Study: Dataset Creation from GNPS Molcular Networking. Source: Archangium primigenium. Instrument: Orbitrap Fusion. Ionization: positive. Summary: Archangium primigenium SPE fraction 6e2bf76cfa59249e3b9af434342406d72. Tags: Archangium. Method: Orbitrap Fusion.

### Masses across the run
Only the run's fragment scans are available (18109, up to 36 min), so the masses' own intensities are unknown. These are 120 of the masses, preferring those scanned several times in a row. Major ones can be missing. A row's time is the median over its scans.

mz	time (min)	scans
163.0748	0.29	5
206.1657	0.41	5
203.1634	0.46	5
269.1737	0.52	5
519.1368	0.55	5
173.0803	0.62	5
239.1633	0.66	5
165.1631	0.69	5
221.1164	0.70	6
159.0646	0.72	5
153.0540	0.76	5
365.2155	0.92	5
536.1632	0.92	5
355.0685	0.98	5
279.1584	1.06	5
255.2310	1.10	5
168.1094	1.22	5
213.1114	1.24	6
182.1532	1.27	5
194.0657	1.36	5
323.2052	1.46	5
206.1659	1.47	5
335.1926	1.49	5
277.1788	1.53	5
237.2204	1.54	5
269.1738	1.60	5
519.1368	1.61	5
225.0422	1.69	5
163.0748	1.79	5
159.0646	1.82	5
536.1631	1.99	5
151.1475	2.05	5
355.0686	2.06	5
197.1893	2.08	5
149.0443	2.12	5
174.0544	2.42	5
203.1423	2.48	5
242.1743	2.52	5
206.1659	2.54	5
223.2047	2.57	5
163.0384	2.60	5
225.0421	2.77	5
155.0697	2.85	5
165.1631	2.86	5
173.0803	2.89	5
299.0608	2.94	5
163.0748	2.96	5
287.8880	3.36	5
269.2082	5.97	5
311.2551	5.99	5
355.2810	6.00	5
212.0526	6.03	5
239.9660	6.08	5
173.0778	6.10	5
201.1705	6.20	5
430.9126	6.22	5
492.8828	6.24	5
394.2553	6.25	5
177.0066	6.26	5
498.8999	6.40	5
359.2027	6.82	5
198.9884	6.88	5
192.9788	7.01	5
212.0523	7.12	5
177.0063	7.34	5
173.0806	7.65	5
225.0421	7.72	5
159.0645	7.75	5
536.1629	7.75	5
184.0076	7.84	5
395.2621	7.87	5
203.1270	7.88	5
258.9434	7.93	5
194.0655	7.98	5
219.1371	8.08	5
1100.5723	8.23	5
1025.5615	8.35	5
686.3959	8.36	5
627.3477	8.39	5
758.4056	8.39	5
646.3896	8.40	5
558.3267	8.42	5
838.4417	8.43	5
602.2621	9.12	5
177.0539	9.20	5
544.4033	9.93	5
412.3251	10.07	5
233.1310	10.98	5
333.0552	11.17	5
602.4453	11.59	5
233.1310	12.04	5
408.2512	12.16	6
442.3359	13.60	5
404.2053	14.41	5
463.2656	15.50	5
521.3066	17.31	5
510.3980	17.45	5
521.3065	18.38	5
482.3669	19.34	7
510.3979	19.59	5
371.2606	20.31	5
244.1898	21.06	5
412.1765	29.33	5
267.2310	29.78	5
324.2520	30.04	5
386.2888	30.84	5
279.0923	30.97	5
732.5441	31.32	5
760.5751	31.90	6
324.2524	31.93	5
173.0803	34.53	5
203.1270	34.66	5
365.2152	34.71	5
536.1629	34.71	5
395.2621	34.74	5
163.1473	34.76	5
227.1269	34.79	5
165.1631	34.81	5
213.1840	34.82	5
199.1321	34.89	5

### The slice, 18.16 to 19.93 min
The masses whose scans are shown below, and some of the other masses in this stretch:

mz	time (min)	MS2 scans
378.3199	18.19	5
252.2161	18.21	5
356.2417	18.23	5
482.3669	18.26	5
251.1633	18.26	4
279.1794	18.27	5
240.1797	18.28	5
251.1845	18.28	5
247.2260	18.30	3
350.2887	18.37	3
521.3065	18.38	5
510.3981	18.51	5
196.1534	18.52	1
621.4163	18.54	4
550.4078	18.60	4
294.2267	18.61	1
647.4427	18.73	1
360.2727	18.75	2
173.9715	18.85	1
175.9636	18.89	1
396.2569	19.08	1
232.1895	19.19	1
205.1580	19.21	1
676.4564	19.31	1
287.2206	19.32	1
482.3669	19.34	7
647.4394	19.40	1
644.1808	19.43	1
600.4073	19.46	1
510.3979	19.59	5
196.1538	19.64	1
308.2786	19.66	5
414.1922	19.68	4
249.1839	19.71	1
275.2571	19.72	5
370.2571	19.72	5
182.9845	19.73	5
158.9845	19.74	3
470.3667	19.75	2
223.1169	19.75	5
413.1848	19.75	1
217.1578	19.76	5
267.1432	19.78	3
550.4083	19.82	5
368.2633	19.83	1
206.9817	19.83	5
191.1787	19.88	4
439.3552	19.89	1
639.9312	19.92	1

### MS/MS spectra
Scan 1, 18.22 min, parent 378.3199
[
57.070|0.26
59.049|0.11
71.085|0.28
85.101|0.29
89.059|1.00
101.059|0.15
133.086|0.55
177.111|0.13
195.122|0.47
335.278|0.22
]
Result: The ion is C20H44NO5+. Estimated probability 0.99.
Fragment ions: 57.070 C4H9+; 59.049 C3H7O+; 71.085 C5H11+; 85.101 C6H13+; 101.059 C5H9O2+; 195.122 C8H19O5+; 335.278 C18H39O5+

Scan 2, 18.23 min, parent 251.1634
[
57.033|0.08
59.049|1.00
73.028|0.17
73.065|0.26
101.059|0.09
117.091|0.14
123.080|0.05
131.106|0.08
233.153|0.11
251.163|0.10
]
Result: The ion is C15H23O3+. Estimated probability 1.00.
Fragment ions: 57.033 C3H5O+; 59.049 C3H7O+; 73.028 C3H5O2+; 73.065 C4H9O+; 101.059 C5H9O2+; 117.091 C6H13O2+; 123.080 C8H11O+; 131.106 C7H15O2+; 233.153 C15H21O2+; 251.163 C15H23O3+ precursor

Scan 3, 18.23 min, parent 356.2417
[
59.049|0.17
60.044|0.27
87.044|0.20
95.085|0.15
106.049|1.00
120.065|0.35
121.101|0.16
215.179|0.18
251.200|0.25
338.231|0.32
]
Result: Ion C19H34NO5+, likely [M+H]+ of C19H33NO5; structure open. Estimated probability 0.98. Likely class: Carboxylic acids and derivatives.
Fragment ions: 59.049 C3H7O+; 60.044 C2H6NO+; 87.044 C4H7O2+; 95.085 C7H11+; 106.049 C3H8NO3+; 120.065 C4H10NO3+; 121.101 C9H13+; 215.179 C16H23+; 251.200 C16H27O2+; 338.231 C19H32NO4+

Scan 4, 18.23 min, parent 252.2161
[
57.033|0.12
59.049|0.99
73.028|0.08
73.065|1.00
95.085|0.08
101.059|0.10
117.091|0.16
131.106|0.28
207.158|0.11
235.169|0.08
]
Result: Ion C12H30NO4+, likely [M+NH4]+ of C12H26O4; structure open. Estimated probability 0.96.
Fragment ions: 57.033 C3H5O+; 59.049 C3H7O+; 73.028 C3H5O2+; 73.065 C4H9O+; 95.085 C7H11+; 101.059 C5H9O2+; 117.091 C6H13O2+; 131.106 C7H15O2+; 207.158 C10H23O4+

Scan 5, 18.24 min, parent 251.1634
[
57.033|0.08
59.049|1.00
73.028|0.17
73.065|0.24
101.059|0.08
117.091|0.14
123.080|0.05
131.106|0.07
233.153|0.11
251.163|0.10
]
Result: The ion is C15H23O3+. Estimated probability 1.00.
Fragment ions: 57.033 C3H5O+; 59.049 C3H7O+; 73.028 C3H5O2+; 73.065 C4H9O+; 101.059 C5H9O2+; 117.091 C6H13O2+; 123.080 C8H11O+; 131.106 C7H15O2+; 233.153 C15H21O2+; 251.163 C15H23O3+ precursor

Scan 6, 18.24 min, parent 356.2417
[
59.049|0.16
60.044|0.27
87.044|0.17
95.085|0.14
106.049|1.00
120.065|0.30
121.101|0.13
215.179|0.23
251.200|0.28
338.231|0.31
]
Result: Ion C19H34NO5+, likely [M+H]+ of C19H33NO5; structure open. Estimated probability 0.98. Likely class: Carboxylic acids and derivatives.
Fragment ions: 59.049 C3H7O+; 60.044 C2H6NO+; 87.044 C4H7O2+; 95.085 C7H11+; 106.049 C3H8NO3+; 120.065 C4H10NO3+; 121.101 C9H13+; 215.179 C16H23+; 251.200 C16H27O2+; 338.231 C19H32NO4+

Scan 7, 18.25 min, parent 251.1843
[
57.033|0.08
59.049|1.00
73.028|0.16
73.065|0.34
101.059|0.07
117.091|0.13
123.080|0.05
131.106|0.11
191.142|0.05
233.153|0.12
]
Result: Ion C12H27O5+, likely [M+H]+ of C12H26O5; structure open. Estimated probability 1.00. Likely class: Organooxygen compounds.
Fragment ions: 57.033 C3H5O+; 59.049 C3H7O+; 73.028 C3H5O2+; 73.065 C4H9O+; 101.059 C5H9O2+; 117.091 C6H13O2+; 123.080 C8H11O+; 131.106 C7H15O2+

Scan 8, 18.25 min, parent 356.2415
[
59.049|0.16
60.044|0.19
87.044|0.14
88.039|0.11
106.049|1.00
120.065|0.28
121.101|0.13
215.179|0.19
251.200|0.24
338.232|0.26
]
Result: Ion C19H34NO5+, likely [M+H]+ of C19H33NO5; structure open. Estimated probability 0.98.
Fragment ions: 59.049 C3H7O+; 60.044 C2H6NO+; 87.044 C4H7O2+; 88.039 C3H6NO2+; 106.049 C3H8NO3+; 120.065 C4H10NO3+; 121.101 C9H13+; 215.179 C16H23+; 251.200 C16H27O2+; 338.232 C19H32NO4+

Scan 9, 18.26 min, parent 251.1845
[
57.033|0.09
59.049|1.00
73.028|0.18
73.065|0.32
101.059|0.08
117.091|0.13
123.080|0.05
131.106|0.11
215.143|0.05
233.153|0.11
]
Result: Ion C12H27O5+, likely [M+H]+ of C12H26O5; structure open. Estimated probability 1.00.
Fragment ions: 57.033 C3H5O+; 59.049 C3H7O+; 73.028 C3H5O2+; 73.065 C4H9O+; 101.059 C5H9O2+; 117.091 C6H13O2+; 123.080 C8H11O+; 131.106 C7H15O2+

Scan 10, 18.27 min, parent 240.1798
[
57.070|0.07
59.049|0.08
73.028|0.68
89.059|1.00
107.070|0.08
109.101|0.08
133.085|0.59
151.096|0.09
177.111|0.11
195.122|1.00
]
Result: Ion C10H26NO5+, likely [M+NH4]+ of C10H22O5; structure open. Estimated probability 0.97.
Fragment ions: 57.070 C4H9+; 59.049 C3H7O+; 73.028 C3H5O2+; 89.059 C4H9O2+; 107.070 C4H11O3+; 109.101 C8H13+; 151.096 C6H15O4+; 177.111 C8H17O4+; 195.122 C8H19O5+

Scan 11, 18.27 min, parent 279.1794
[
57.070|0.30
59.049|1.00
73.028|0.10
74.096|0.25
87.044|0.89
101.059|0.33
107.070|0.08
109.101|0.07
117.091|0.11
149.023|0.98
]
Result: The ion is C13H27O6+. Estimated probability 0.91.
Fragment ions: 57.070 C4H9+; 59.049 C3H7O+; 73.028 C3H5O2+; 87.044 C4H7O2+; 101.059 C5H9O2+; 107.070 C4H11O3+; 109.101 C8H13+; 117.091 C6H13O2+

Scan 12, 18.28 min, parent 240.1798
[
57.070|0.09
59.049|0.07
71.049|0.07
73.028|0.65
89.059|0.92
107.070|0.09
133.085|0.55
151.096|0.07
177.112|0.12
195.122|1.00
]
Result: Ion C10H26NO5+, likely [M+NH4]+ of C10H22O5; structure open. Estimated probability 0.97.
Fragment ions: 57.070 C4H9+; 59.049 C3H7O+; 71.049 C4H7O+; 73.028 C3H5O2+; 89.059 C4H9O2+; 107.070 C4H11O3+; 151.096 C6H15O4+; 177.112 C8H17O4+; 195.122 C8H19O5+

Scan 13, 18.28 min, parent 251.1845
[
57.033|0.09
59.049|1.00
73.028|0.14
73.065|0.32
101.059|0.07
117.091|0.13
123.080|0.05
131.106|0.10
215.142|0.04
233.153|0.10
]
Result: Ion C12H27O5+, likely [M+H]+ of C12H26O5; structure open. Estimated probability 1.00.
Fragment ions: 57.033 C3H5O+; 59.049 C3H7O+; 73.028 C3H5O2+; 73.065 C4H9O+; 101.059 C5H9O2+; 117.091 C6H13O2+; 123.080 C8H11O+; 131.106 C7H15O2+

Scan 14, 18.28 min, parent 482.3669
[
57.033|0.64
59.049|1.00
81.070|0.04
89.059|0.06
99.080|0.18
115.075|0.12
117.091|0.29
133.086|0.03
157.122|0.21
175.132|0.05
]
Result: Ion C24H52NO8+, likely [M+NH4]+ of C24H48O8; structure open. Estimated probability 0.89.
Structure candidates for C24H48O8 [M+NH4]+, most likely first: C=CCOCC(C)OCC(C)OCC(C)OCC(C)OCC(C)OCC(C)OCC(C)O (in silico) (0.14); C=CCOC(C)COC(C)COC(C)COC(C)COC(C)COC(C)COC(C)CO (in silico) (0.04); 1,5,9,13,17,21,25,29-octaoxacyclodotriacontane, C1COCCCOCCCOCCCOCCCOCCCOCCCOCCCOC1 (0.04); something else (0.78)
Fragment ions: 57.033 C3H5O+; 59.049 C3H7O+; 81.070 C6H9+; 89.059 C4H9O2+; 99.080 C6H11O+; 115.075 C6H11O2+; 117.091 C6H13O2+; 157.122 C9H17O2+; 175.132 C9H19O3+

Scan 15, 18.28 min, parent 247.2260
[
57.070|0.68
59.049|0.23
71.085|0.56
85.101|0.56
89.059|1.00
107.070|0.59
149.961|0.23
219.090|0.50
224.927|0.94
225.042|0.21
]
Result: Ion C14H31O3+, likely [M+H]+ of C14H30O3; structure open. Estimated probability 0.97.
Structure candidates for C14H30O3 [M+H]+, most likely first: 2-(2-decoxyethoxy)ethanol, CCCCCCCCCCOCCOCCO (0.12); something else (0.88)
Fragment ions: 57.070 C4H9+; 59.049 C3H7O+; 71.085 C5H11+; 85.101 C6H13+; 107.070 C4H11O3+

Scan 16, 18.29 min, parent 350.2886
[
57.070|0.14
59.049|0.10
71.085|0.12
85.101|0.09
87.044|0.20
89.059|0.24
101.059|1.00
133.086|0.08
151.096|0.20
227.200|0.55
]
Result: Ion C18H40NO5+, likely [M+NH4]+ of C18H36O5; structure open. Estimated probability 0.91.
Structure candidates for C18H36O5 [M+NH4]+, most likely first: 2-[2-(2-hydroxyethoxy)ethoxy]ethyl dodecanoate, CCCCCCCCCCCC(=O)OCCOCCOCCO (0.23); something else (0.77)
Fragment ions: 57.070 C4H9+; 59.049 C3H7O+; 71.085 C5H11+; 85.101 C6H13+; 87.044 C4H7O2+; 101.059 C5H9O2+; 151.096 C6H15O4+

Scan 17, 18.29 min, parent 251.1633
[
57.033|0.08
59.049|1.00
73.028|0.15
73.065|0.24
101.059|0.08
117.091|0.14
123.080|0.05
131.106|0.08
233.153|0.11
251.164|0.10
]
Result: The ion is C15H23O3+. Estimated probability 1.00.
Fragment ions: 57.033 C3H5O+; 59.049 C3H7O+; 73.028 C3H5O2+; 73.065 C4H9O+; 101.059 C5H9O2+; 117.091 C6H13O2+; 123.080 C8H11O+; 131.106 C7H15O2+; 233.153 C15H21O2+; 251.164 C15H23O3+ precursor

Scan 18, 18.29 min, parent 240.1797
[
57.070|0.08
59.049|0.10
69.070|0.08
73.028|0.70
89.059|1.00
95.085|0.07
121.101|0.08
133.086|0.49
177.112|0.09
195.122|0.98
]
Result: Ion C10H26NO5+, likely [M+NH4]+ of C10H22O5; structure open. Estimated probability 0.97.
Fragment ions: 57.070 C4H9+; 59.049 C3H7O+; 69.070 C5H9+; 73.028 C3H5O2+; 89.059 C4H9O2+; 95.085 C7H11+; 121.101 C9H13+; 177.112 C8H17O4+; 195.122 C8H19O5+

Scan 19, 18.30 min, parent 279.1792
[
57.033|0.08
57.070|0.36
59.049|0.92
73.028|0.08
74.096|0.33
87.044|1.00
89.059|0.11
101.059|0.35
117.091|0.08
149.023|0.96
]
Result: The ion is C13H27O6+. Estimated probability 0.91.
Fragment ions: 57.033 C3H5O+; 57.070 C4H9+; 59.049 C3H7O+; 73.028 C3H5O2+; 87.044 C4H7O2+; 89.059 C4H9O2+; 101.059 C5H9O2+; 117.091 C6H13O2+

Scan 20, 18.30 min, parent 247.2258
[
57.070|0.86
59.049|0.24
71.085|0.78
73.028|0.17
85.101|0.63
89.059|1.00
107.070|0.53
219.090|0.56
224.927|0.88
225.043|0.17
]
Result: Ion C14H31O3+, likely [M+H]+ of C14H30O3; structure open. Estimated probability 0.97.
Structure candidates for C14H30O3 [M+H]+, most likely first: 2-(2-decoxyethoxy)ethanol, CCCCCCCCCCOCCOCCO (0.12); something else (0.88)
Fragment ions: 57.070 C4H9+; 59.049 C3H7O+; 71.085 C5H11+; 73.028 C3H5O2+; 85.101 C6H13+; 107.070 C4H11O3+

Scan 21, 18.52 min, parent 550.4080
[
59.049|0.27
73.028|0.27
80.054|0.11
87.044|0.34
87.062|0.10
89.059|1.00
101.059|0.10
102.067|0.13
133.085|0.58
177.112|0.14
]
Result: By mass alone: 101.059 C5H9O2+, 89.059 C4H9O2+, 87.044 C4H7O2+, 73.028 C3H5O2+, 59.049 C3H7O+. Often a marker: 89.059 (polyethylene glycol unit); isomers are possible. No confident formula. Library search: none.

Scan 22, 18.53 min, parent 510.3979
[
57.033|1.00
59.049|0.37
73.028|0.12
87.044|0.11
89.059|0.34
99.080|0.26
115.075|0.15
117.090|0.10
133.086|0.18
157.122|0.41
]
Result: Ion C26H56NO8+, likely [M+NH4]+ of C26H52O8; structure open. Estimated probability 0.78.
Fragment ions: 57.033 C3H5O+; 59.049 C3H7O+; 73.028 C3H5O2+; 87.044 C4H7O2+; 89.059 C4H9O2+; 99.080 C6H11O+; 115.075 C6H11O2+; 117.090 C6H13O2+; 157.122 C9H17O2+

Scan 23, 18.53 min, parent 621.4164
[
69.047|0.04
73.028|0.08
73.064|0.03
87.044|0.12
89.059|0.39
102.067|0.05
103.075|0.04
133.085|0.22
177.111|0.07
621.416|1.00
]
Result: Ion C30H62NaO11+, likely [M+Na]+ of C30H62O11; structure open. Another ion of the same compound would help confirm this. Estimated probability 0.81.
Fragment ions: 73.028 C3H5O2+; 73.064 C4H9O+; 87.044 C4H7O2+; 89.059 C4H9O2+; 103.075 C5H11O2+; 177.111 C8H17O4+; 621.416 C30H62NaO11+ precursor

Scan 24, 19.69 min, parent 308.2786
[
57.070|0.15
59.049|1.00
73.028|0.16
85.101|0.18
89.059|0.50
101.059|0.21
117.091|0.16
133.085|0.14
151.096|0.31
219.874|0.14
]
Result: [M+NH4]+ of C16H34O4; a weak lead is 2-[2-(2-decoxyethoxy)ethoxy]ethanol, CCCCCCCCCCOCCOCCOCCO or something close to it. Estimated probability 0.51. Likely class: Organooxygen compounds.
Structure candidates for C16H34O4 [M+NH4]+, most likely first: 2-[2-(2-decoxyethoxy)ethoxy]ethanol, CCCCCCCCCCOCCOCCOCCO (0.14); something else (0.86)
Fragment ions: 57.070 C4H9+; 59.049 C3H7O+; 73.028 C3H5O2+; 85.101 C6H13+; 101.059 C5H9O2+; 117.091 C6H13O2+; 151.096 C6H15O4+

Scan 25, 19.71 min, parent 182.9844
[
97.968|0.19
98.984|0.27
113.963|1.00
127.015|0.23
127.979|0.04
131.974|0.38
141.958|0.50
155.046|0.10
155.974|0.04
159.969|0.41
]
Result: Probably not a sample metabolite as such: iron adduct ion, FeC5H7N2O2+. Estimated probability 0.93.

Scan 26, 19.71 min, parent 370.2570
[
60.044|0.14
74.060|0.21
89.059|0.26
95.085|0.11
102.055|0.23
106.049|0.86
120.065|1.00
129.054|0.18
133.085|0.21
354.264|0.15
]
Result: Ion C20H36NO5+, likely [M+H]+ of C20H35NO5; structure open. Estimated probability 0.85. Likely class: Carboxylic acids and derivatives.
Fragment ions: 60.044 C2H6NO+; 74.060 C3H8NO+; 95.085 C7H11+; 102.055 C4H8NO2+; 106.049 C3H8NO3+; 120.065 C4H10NO3+; 129.054 C6H9O3+

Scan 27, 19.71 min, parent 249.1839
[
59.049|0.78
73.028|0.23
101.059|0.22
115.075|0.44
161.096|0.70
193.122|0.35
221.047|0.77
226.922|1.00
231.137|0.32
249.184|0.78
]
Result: Tentative composition C16H25O2+. Estimated probability 0.75.
Fragment ions: 59.049 C3H7O+; 73.028 C3H5O2+; 101.059 C5H9O2+; 115.075 C6H11O2+; 161.096 C11H13O+; 193.122 C12H17O2+; 249.184 C16H25O2+ precursor

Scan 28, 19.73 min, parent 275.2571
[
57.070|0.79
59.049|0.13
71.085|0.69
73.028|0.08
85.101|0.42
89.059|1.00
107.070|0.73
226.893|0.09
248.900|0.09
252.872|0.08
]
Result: Likely 2-(2-dodecoxyethoxy)ethanol, CCCCCCCCCCCCOCCOCCO or a close isomer (C16H34O3, [M+H]+). Estimated probability 0.77.
Fragment ions: 57.070 C4H9+; 59.049 C3H7O+; 71.085 C5H11+; 73.028 C3H5O2+; 85.101 C6H13+; 107.070 C4H11O3+

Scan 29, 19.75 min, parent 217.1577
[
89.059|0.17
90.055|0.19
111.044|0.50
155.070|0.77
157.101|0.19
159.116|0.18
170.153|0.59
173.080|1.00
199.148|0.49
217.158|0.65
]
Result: Tentative composition C15H21O+. Much of the strong signal is not assigned to this ion.

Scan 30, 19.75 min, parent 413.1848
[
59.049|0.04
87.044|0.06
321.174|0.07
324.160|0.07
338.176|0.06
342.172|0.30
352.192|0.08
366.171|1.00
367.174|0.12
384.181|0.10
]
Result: By mass alone: 87.044 C4H7O2+. Formula candidates: C26H25N2O3+ 0.41. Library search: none.

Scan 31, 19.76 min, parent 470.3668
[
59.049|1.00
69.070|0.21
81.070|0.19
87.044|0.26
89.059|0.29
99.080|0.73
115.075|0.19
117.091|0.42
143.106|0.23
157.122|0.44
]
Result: Ion C23H52NO8+, likely [M+NH4]+ of C23H48O8; structure open. Estimated probability 0.88.
Fragment ions: 59.049 C3H7O+; 69.070 C5H9+; 81.070 C6H9+; 87.044 C4H7O2+; 89.059 C4H9O2+; 99.080 C6H11O+; 115.075 C6H11O2+; 117.091 C6H13O2+; 143.106 C8H15O2+; 157.122 C9H17O2+

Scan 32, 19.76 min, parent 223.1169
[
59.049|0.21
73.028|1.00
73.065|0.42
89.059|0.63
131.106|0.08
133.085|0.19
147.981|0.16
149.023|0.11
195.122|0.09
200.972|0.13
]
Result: Tentatively 2-[2-[2-(2-hydroxyethoxy)ethoxy]ethoxy]ethyl formate, O=COCCOCCOCCOCCO (C9H18O6, [M+H]+). Estimated probability 0.50.
Structure candidates for C9H18O6 [M+H]+, most likely first: 2-[2-[2-(2-hydroxyethoxy)ethoxy]ethoxy]ethyl formate, O=COCCOCCOCCOCCO (0.50); something else (0.50)
Fragment ions: 59.049 C3H7O+; 73.028 C3H5O2+; 73.065 C4H9O+; 89.059 C4H9O2+; 131.106 C7H15O2+; 195.122 C8H19O5+

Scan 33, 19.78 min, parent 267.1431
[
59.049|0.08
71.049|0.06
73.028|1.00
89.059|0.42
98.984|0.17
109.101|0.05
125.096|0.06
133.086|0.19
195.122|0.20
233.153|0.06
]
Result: Ion C11H23O7+, likely [M+H]+ of C11H22O7; structure open. Estimated probability 0.81.
Fragment ions: 59.049 C3H7O+; 71.049 C4H7O+; 73.028 C3H5O2+; 89.059 C4H9O2+; 109.101 C8H13+; 125.096 C8H13O+; 195.122 C8H19O5+

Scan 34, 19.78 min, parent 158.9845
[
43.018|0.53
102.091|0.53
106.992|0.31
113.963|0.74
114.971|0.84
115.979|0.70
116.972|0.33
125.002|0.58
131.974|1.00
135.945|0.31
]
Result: Probably not a sample metabolite as such: iron adduct ion, FeC3H7N2O2+. Estimated probability 0.97.

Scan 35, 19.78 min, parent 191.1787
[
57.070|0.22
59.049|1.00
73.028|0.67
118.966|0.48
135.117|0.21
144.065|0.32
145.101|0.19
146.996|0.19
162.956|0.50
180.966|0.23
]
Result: Tentative composition C14H23+. The call may need more than this one scan. Much of the strong signal is not assigned to this ion.

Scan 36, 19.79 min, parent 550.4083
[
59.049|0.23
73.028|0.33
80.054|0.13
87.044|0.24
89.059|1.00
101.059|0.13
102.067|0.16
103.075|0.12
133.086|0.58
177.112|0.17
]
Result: By mass alone: 103.075 C5H11O2+, 101.059 C5H9O2+, 89.059 C4H9O2+, 87.044 C4H7O2+, 73.028 C3H5O2+, 59.049 C3H7O+. Often a marker: 89.059 (polyethylene glycol unit); isomers are possible. No confident formula. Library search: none.

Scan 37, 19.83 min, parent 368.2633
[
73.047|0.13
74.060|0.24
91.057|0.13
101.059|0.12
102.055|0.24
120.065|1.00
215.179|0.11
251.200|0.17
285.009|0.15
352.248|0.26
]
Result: Tentative composition C17H38NO7+. Another ion of the same compound would help confirm this. Estimated probability 0.80.
Fragment ions: 101.059 C5H9O2+; 251.200 C16H27O2+

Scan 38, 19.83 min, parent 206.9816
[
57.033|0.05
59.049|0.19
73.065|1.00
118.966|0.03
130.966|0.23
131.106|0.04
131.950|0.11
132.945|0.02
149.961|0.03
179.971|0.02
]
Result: Precursor loses C2H5NO2 to 131.950. No confident formula. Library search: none.

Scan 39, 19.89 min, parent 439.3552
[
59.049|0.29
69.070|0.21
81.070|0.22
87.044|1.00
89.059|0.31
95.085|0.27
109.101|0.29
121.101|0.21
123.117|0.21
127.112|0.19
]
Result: The ion is C30H47O2+. Estimated probability 1.00.
Fragment ions: 59.049 C3H7O+; 69.070 C5H9+; 81.070 C6H9+; 87.044 C4H7O2+; 95.085 C7H11+; 109.101 C8H13+; 121.101 C9H13+; 123.117 C9H15+; 127.112 C8H15O+

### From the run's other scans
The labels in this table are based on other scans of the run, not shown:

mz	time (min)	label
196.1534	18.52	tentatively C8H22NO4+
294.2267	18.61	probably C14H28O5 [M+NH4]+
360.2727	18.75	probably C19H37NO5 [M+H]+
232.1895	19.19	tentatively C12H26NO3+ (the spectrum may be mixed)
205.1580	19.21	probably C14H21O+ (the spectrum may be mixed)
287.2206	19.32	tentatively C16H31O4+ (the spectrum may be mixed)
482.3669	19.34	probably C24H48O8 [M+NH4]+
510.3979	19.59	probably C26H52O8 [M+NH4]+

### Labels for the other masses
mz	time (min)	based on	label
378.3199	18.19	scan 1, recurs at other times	C20H44NO5+ (perhaps background, or a peak's tail)
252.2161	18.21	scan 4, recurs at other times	probably C12H26O4 [M+NH4]+ (perhaps background, or a peak's tail)
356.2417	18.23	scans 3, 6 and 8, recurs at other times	probably C19H33NO5 [M+H]+ (perhaps background, or a peak's tail)
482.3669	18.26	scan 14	probably C24H48O8 [M+NH4]+
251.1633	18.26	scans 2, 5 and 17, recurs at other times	C15H23O3+ (perhaps background, or a peak's tail)
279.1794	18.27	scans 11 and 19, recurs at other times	C13H27O6+ (perhaps background, or a peak's tail)
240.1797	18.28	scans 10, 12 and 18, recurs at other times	probably C10H22O5 [M+NH4]+ (perhaps background, or a peak's tail)
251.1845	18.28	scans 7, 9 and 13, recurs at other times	probably C12H26O5 [M+H]+ (perhaps background, or a peak's tail)
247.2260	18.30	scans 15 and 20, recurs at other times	probably C14H30O3 [M+H]+ (perhaps background, or a peak's tail)
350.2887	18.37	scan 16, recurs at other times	probably C18H36O5 [M+NH4]+ (perhaps background, or a peak's tail)
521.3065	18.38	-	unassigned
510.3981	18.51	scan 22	probably C26H52O8 [M+NH4]+
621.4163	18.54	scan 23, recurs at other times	probably C30H62O11 [M+Na]+ (perhaps background, or a peak's tail)
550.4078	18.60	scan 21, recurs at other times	unassigned (perhaps background, or a peak's tail)
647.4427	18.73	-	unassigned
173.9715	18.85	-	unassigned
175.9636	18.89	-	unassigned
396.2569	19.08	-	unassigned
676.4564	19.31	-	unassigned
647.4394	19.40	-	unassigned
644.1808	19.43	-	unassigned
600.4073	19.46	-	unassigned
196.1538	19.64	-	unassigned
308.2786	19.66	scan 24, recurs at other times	tentatively 2-[2-(2-decoxyethoxy)ethoxy]ethanol or an isomer, C16H34O4 [M+NH4]+, usually a lab contaminant (perhaps background, or a peak's tail)
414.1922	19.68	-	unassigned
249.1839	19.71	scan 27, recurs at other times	tentatively C16H25O2+ (perhaps background, or a peak's tail)
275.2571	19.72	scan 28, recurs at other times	likely 2-(2-dodecoxyethoxy)ethanol or an isomer, C16H34O3 [M+H]+, usually a lab contaminant (perhaps background, or a peak's tail)
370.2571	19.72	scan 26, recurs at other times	probably C20H35NO5 [M+H]+ (perhaps background, or a peak's tail)
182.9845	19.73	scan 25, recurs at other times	probably an iron adduct ion (perhaps background, or a peak's tail)
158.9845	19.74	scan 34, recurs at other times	probably an iron adduct ion (perhaps background, or a peak's tail)
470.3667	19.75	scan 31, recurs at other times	probably C23H48O8 [M+NH4]+ (perhaps background, or a peak's tail)
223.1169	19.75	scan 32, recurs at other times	tentatively 2-[2-[2-(2-hydroxyethoxy)ethoxy]ethoxy]ethyl formate, C9H18O6 [M+H]+, usually a lab contaminant (perhaps background, or a peak's tail)
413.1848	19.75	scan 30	unassigned
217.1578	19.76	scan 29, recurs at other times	tentatively C15H21O+ (the spectrum may be mixed) (perhaps background, or a peak's tail)
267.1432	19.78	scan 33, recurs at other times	probably C11H22O7 [M+H]+ (perhaps background, or a peak's tail)
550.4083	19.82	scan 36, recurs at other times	unassigned (perhaps background, or a peak's tail)
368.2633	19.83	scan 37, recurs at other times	tentatively C17H38NO7+ (perhaps background, or a peak's tail)
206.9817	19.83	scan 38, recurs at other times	unassigned (perhaps background, or a peak's tail)
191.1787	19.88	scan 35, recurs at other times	tentatively C14H23+ (the spectrum may be mixed) (perhaps background, or a peak's tail)
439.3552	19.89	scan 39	C30H47O2+
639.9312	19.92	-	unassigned